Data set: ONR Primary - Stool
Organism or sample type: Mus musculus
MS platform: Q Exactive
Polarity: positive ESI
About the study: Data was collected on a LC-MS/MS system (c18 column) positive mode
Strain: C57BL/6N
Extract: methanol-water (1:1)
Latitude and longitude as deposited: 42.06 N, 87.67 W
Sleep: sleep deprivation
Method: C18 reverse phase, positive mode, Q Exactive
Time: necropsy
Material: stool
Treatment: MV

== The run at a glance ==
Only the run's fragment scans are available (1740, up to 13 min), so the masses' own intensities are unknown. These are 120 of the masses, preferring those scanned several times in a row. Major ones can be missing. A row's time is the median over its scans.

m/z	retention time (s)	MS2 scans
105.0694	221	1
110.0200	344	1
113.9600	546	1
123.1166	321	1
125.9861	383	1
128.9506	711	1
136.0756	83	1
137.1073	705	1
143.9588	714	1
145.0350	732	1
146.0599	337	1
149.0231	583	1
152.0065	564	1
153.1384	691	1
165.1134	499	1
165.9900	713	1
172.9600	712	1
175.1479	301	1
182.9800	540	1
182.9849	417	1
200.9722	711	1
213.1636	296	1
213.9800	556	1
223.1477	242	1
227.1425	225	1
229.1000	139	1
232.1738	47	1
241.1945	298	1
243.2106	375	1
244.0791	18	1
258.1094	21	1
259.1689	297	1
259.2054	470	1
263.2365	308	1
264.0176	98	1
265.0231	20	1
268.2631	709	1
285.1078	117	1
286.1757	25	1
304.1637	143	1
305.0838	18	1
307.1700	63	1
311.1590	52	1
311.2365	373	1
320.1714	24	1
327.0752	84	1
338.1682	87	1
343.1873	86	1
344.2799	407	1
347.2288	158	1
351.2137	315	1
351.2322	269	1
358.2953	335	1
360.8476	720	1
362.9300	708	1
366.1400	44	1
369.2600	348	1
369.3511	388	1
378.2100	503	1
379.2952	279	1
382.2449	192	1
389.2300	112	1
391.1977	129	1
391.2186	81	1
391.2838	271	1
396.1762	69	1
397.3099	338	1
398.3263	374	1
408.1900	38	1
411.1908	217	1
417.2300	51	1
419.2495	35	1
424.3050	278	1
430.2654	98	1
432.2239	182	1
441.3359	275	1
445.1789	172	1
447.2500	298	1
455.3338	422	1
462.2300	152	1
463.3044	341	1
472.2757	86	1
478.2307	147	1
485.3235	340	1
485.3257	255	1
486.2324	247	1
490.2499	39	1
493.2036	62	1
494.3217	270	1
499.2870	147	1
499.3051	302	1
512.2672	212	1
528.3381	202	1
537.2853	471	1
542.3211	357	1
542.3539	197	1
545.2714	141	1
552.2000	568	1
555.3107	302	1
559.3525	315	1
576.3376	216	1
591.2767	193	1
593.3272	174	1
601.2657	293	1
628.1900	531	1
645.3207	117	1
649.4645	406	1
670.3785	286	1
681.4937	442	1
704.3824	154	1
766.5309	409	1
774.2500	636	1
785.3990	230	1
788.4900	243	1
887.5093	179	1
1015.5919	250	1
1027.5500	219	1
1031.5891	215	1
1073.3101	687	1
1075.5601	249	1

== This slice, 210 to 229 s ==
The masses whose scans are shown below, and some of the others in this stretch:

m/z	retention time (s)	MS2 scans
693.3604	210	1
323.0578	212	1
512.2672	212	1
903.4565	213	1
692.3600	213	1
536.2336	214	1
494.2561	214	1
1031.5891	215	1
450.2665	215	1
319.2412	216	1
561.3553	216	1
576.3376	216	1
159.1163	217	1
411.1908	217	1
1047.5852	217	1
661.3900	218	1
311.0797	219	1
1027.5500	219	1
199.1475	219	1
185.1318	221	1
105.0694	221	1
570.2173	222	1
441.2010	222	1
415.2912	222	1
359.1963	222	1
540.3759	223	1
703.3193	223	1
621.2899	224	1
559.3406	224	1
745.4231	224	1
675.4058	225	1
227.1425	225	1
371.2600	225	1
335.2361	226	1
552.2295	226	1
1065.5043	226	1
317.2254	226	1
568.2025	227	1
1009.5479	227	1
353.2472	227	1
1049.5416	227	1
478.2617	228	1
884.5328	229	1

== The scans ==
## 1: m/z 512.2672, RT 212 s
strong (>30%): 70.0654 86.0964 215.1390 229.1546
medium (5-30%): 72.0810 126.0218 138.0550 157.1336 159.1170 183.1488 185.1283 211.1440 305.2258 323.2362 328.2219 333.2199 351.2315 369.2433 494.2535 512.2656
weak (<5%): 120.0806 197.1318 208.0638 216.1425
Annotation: Ion formula probably C26H42NO7S+. Another ion of the same compound would help confirm this. Estimated probability 0.79.
Fragment ions: 70.0654: C4H8N+; 72.0810: C4H10N+; 86.0964: C5H12N+; 120.0806: C8H10N+; 126.0218: C2H8NO3S+; 138.0550: C7H8NO2+; 159.1170: C12H15+; 197.1318: C15H17+; 208.0638: C7H14NO4S+; 305.2258: C23H29+; 323.2362: C23H31O+; 328.2219: C22H32S+•; 333.2199: C24H29O+; 351.2315: C24H31O2+; 369.2433: C24H33O3+; 512.2656: precursor

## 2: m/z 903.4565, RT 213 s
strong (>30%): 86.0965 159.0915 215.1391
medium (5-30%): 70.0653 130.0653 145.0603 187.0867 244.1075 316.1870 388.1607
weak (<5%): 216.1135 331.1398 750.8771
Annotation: Fragments with one fitting formula: 159.0915 C10H11N2+, 145.0603 C5H9N2O3+, 130.0653 C9H8N+, 86.0965 C5H12N+, 70.0653 C4H8N+. Often a marker: 159.0915 (tryptophan immonium), 130.0653 (indole methylene), 86.0965 (leucine or isoleucine immonium); isomers are possible.

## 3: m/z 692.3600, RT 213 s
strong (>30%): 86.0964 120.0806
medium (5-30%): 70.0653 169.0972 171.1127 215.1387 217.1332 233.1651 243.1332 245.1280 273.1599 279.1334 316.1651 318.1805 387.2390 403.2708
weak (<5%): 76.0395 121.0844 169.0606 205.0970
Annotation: Fragments with one fitting formula: 171.1127 C8H15N2O2+, 169.0972 C8H13N2O2+, 120.0806 C8H10N+, 86.0964 C5H12N+, 70.0653 C4H8N+. Often a marker: 120.0806 (phenylalanine immonium), 86.0964 (leucine or isoleucine immonium), 70.0653 (proline immonium); isomers are possible.

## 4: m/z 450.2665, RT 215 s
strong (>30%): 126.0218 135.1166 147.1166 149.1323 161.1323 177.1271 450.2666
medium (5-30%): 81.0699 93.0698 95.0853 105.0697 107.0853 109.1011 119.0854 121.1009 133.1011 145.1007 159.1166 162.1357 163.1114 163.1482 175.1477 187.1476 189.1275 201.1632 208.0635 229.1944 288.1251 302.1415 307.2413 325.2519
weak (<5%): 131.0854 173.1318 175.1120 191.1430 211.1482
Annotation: [M+H-2H2O]+ of C25H43NO6S; a weak lead is CC(CC(=O)NCCS(=O)(=O)O)C1CCC2C3C(O)CC4CC(O)CCC4(C)C3CCC12C or something close to it. Estimated probability 0.68. Likely class: Steroids and steroid derivatives.
Fragment ions: 81.0699: C6H9+; 93.0698: C7H9+; 95.0853: C7H11+; 105.0697: C8H9+; 107.0853: C8H11+; 109.1011: C8H13+; 119.0854: C9H11+; 121.1009: C9H13+; 126.0218: C2H8NO3S+; 131.0854: C10H11+; 133.1011: C10H13+; 135.1166: C10H15+; 145.1007: C11H13+; 147.1166: C11H15+; 149.1323: C11H17+; 159.1166: C12H15+; 161.1323: C12H17+; 163.1114: C11H15O+; 163.1482: C12H19+; 173.1318: C13H17+; 175.1120: C12H15O+; 175.1477: C13H19+; 177.1271: C12H17O+; 187.1476: C14H19+; 189.1275: C13H17O+; 191.1430: C13H19O+; 201.1632: C15H21+; 208.0635: C7H14NO4S+; 211.1482: C16H19+; 229.1944: C17H25+; 288.1251: C13H22NO4S+ loss of C12H18; 302.1415: C14H24NO4S+ loss of C11H16; 307.2413: C23H31+; 325.2519: C23H33O+ loss of C2H7NO3S; 450.2666: precursor

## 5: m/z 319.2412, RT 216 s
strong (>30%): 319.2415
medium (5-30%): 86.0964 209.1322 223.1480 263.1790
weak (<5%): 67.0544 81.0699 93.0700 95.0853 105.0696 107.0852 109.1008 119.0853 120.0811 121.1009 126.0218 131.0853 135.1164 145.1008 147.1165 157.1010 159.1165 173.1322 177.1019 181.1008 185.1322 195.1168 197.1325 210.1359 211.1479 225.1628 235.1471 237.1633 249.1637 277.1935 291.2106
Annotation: Precursor loses C3H6 to 277.1935, C4H8 to 263.1790. Fragments with one fitting formula: 173.1322 C13H17+, 159.1165 C12H15+, 157.1010 C12H13+, 147.1165 C11H15+, 145.1008 C11H13+, 135.1164 C10H15+, 131.0853 C10H11+, 121.1009 C9H13+, 119.0853 C9H11+, 109.1008 C8H13+, 107.0852 C8H11+, 105.0696 C8H9+, 95.0853 C7H11+, 93.0700 C7H9+, 86.0964 C5H12N+, 81.0699 C6H9+, 67.0544 C5H7+. Often a marker: 86.0964 (leucine or isoleucine immonium); isomers are possible.

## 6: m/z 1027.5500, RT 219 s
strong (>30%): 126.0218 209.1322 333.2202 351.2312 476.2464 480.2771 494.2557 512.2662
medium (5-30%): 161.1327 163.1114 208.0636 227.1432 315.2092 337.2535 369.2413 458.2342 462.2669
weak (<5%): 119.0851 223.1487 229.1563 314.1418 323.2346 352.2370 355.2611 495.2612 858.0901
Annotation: Fragments with one fitting formula: 163.1114 C11H15O+, 161.1327 C12H17+.

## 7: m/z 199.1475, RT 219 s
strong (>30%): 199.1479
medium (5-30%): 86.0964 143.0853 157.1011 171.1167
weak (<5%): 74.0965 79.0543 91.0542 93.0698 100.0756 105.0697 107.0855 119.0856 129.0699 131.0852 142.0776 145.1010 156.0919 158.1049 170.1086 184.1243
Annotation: Precursor loses C2H4 to 171.1167, C3H6 to 157.1011, C4H8 to 143.0853, C5H8 to 131.0852. Fragments with one fitting formula: 171.1167 C13H15+, 157.1011 C12H13+, 145.1010 C11H13+, 143.0853 C11H11+, 131.0852 C10H11+, 129.0699 C10H9+, 119.0856 C9H11+, 107.0855 C8H11+, 105.0697 C8H9+, 93.0698 C7H9+, 91.0542 C7H7+, 79.0543 C6H7+. Often a marker: 91.0542 (benzyl or tropylium); isomers are possible.

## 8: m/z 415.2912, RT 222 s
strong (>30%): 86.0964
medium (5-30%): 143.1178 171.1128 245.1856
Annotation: C20H39N4O5+; most likely C20H38N4O5 as [M+H]+. No structure assigned. Estimated probability 0.99. Likely class: Polypeptides.
Fragment ions: 86.0964: C5H12N+; 143.1178: C7H15N2O+; 171.1128: C8H15N2O2+; 245.1856: C12H25N2O3+ loss of C8H14N2O2

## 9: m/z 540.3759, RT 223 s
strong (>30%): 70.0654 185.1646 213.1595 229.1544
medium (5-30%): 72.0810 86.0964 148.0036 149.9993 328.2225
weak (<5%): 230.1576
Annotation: C27H50N5O6+; most likely C27H49N5O6 as [M+H]+. No structure assigned. Estimated probability 0.97.
Fragment ions: 70.0654: C4H8N+; 72.0810: C4H10N+; 86.0964: C5H12N+; 185.1646: C10H21N2O+; 213.1595: C11H21N2O2+; 229.1544: C11H21N2O3+; 328.2225: C16H30N3O4+

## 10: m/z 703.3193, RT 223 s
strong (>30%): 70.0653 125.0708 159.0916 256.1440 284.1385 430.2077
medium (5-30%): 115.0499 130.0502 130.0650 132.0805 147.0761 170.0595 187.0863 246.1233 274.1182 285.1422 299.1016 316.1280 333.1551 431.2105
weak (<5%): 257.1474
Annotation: Likely NC(=O)CCC(NC(=O)C(Cc1c[nH]c2ccccc12)NC(=O)C1CCCN1C(=O)C(Cc1c[nH]c2ccccc12)NC(=O)C(N)CO)C(=O)O or a close isomer (C35H42N8O8, [M+H]+). Estimated probability 0.75. Likely class: Polypeptides.
Fragment ions: 70.0653: C4H8N+; 115.0499: C4H7N2O2+; 125.0708: C6H9N2O+; 130.0502: C5H8NO3+; 130.0650: C9H8N+; 132.0805: C9H10N+; 147.0761: C5H11N2O3+; 159.0916: C10H11N2+; 170.0595: C11H8NO+; 187.0863: C11H11N2O+; 246.1233: C13H16N3O2+; 256.1440: C15H18N3O+; 274.1182: C14H16N3O3+; 284.1385: C16H18N3O2+; 299.1016: C16H15N2O4+; 316.1280: C16H18N3O4+; 430.2077: C21H28N5O5+

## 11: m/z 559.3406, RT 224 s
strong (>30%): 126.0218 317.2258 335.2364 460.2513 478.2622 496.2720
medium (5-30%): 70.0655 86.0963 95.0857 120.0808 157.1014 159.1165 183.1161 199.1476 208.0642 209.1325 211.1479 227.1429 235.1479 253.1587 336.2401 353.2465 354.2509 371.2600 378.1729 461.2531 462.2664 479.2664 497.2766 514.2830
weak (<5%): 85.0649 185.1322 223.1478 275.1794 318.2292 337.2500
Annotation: Fragments with one fitting formula: 159.1165 C12H15+, 157.1014 C12H13+, 120.0808 C8H10N+, 95.0857 C7H11+, 86.0963 C5H12N+, 70.0655 C4H8N+. Tentative formulas, best first: C28H51N2O7S+ 0.17.

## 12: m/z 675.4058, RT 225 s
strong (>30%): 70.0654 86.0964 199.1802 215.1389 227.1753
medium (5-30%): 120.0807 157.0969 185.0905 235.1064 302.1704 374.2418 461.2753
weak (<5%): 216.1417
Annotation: Fragments with one fitting formula: 157.0969 C7H13N2O2+, 120.0807 C8H10N+, 86.0964 C5H12N+, 70.0654 C4H8N+. Often a marker: 120.0807 (phenylalanine immonium), 86.0964 (leucine or isoleucine immonium), 70.0654 (proline immonium); isomers are possible.

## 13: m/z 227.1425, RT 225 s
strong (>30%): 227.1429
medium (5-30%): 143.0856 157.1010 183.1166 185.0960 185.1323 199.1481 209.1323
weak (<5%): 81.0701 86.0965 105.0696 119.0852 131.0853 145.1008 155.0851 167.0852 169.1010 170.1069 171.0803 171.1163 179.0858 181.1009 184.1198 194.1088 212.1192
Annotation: Precursor loses H2O to 209.1323, CO to 199.1481, C2H2O to 185.1323, C3H6 to 185.0960. Fragments with one fitting formula: 171.1163 C13H15+, 169.1010 C13H13+, 157.1010 C12H13+, 155.0851 C12H11+, 145.1008 C11H13+, 143.0856 C11H11+, 131.0853 C10H11+, 119.0852 C9H11+, 105.0696 C8H9+, 81.0701 C6H9+.

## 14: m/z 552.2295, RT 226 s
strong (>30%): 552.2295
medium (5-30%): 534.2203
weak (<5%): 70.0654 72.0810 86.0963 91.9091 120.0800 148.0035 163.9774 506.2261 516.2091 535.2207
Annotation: Precursor loses H2O to 534.2203, 2 H2O to 516.2091. Fragments with one fitting formula: 120.0800 C8H10N+, 86.0963 C5H12N+, 72.0810 C4H10N+, 70.0654 C4H8N+.

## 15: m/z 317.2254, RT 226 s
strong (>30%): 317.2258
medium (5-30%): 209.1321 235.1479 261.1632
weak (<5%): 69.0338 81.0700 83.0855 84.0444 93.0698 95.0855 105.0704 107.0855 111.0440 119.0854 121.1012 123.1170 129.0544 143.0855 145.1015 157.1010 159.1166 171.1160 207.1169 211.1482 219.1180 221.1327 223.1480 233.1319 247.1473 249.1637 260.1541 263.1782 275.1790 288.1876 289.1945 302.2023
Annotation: Ion formula probably C24H29+. Estimated probability 0.52.
Fragment ions: 81.0700: C6H9+; 83.0855: C6H11+; 93.0698: C7H9+; 95.0855: C7H11+; 105.0704: C8H9+; 107.0855: C8H11+; 119.0854: C9H11+ loss of C15H18; 121.1012: C9H13+ loss of C15H16; 123.1170: C9H15+ loss of C15H14; 143.0855: C11H11+ loss of C13H18; 145.1015: C11H13+ loss of C13H16; 157.1010: C12H13+ loss of C12H16; 159.1166: C12H15+ loss of C12H14; 171.1160: C13H15+ loss of C11H14; 207.1169: C16H15+ loss of C8H14; 209.1321: C16H17+ loss of C8H12; 211.1482: C16H19+ loss of C8H10; 221.1327: C17H17+ loss of C7H12; 223.1480: C17H19+ loss of C7H10; 233.1319: C18H17+ loss of C6H12; 235.1479: C18H19+ loss of C6H10; 247.1473: C19H19+ loss of C5H10; 249.1637: C19H21+ loss of C5H8; 261.1632: C20H21+ loss of C4H8; 263.1782: C20H23+ loss of C4H6; 275.1790: C21H23+ loss of C3H6; 289.1945: C22H25+ loss of C2H4; 302.2023: C23H26+•; 317.2258: precursor

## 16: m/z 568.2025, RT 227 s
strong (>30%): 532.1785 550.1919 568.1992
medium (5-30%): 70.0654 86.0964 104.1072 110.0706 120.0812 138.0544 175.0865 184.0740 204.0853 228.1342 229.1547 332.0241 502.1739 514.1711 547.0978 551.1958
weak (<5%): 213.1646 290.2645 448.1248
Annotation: Precursor loses H2O to 550.1919, 3 H2O to 514.1711. Fragments with one fitting formula: 120.0812 C8H10N+, 110.0706 C5H8N3+, 104.1072 C5H14NO+, 86.0964 C5H12N+, 70.0654 C4H8N+. Often a marker: 70.0654 (proline immonium); isomers are possible.

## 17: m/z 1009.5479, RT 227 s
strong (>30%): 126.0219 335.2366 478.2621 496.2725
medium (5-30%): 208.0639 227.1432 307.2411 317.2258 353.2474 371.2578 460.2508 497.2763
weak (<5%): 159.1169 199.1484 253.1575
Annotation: Ion formula probably C52H85N2O13S2+. Another ion of the same compound would help confirm this. Estimated probability 0.66.
Fragment ions: 126.0219: C2H8NO3S+; 159.1169: C12H15+; 199.1484: C15H19+; 208.0639: C7H14NO4S+; 227.1432: C16H19O+; 371.2578: C24H35O3+; 460.2508: C26H38NO4S+; 478.2621: C26H40NO5S+; 496.2725: C26H42NO6S+

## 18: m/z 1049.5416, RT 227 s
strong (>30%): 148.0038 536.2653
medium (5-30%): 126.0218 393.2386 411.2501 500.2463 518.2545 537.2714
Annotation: The ion is C52H86N2NaO14S2+. Estimated probability 0.91. Likely class: Steroids and steroid derivatives.
Fragment ions: 126.0218: C2H8NO3S+

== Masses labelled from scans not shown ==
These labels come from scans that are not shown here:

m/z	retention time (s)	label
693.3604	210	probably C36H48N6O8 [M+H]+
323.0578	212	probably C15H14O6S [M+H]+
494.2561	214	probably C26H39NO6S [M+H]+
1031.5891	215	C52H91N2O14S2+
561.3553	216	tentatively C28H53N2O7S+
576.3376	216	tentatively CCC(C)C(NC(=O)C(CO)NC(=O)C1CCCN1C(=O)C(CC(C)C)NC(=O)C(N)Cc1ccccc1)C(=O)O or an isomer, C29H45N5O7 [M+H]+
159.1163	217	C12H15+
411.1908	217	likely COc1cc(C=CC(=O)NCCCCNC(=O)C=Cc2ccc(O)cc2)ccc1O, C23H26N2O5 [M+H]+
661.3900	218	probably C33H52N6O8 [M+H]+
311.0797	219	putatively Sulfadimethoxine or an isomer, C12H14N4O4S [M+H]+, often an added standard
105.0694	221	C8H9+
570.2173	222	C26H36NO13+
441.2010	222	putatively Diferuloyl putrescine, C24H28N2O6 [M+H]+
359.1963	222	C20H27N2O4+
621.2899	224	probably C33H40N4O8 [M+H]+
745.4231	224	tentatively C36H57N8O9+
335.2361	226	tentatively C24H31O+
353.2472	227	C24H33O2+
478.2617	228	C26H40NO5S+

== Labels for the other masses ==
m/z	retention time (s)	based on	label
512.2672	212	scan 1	tentatively C26H42NO7S+
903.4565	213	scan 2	unknown
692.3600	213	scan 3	unknown
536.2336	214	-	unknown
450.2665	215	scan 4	tentatively CC(CC(=O)NCCS(=O)(=O)O)C1CCC2C3C(O)CC4CC(O)CCC4(C)C3CCC12C or an isomer, C25H43NO6S [M+H-2H2O]+
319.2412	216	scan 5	unknown
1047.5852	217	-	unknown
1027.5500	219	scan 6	unknown
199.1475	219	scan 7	unknown
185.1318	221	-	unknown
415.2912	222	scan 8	probably C20H38N4O5 [M+H]+
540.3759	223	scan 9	probably C27H49N5O6 [M+H]+
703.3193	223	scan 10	likely NC(=O)CCC(NC(=O)C(Cc1c[nH]c2ccccc12)NC(=O)C1CCCN1C(=O)C(Cc1c[nH]c2ccccc12)NC(=O)C(N)CO)C(=O)O or an isomer, C35H42N8O8 [M+H]+
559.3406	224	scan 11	unknown
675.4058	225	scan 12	unknown
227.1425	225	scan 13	unknown
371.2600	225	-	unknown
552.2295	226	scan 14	unknown
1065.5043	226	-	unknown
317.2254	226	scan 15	tentatively C24H29+
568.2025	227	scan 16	unknown
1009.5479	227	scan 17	tentatively C52H85N2O13S2+
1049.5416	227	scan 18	C52H86N2NaO14S2+
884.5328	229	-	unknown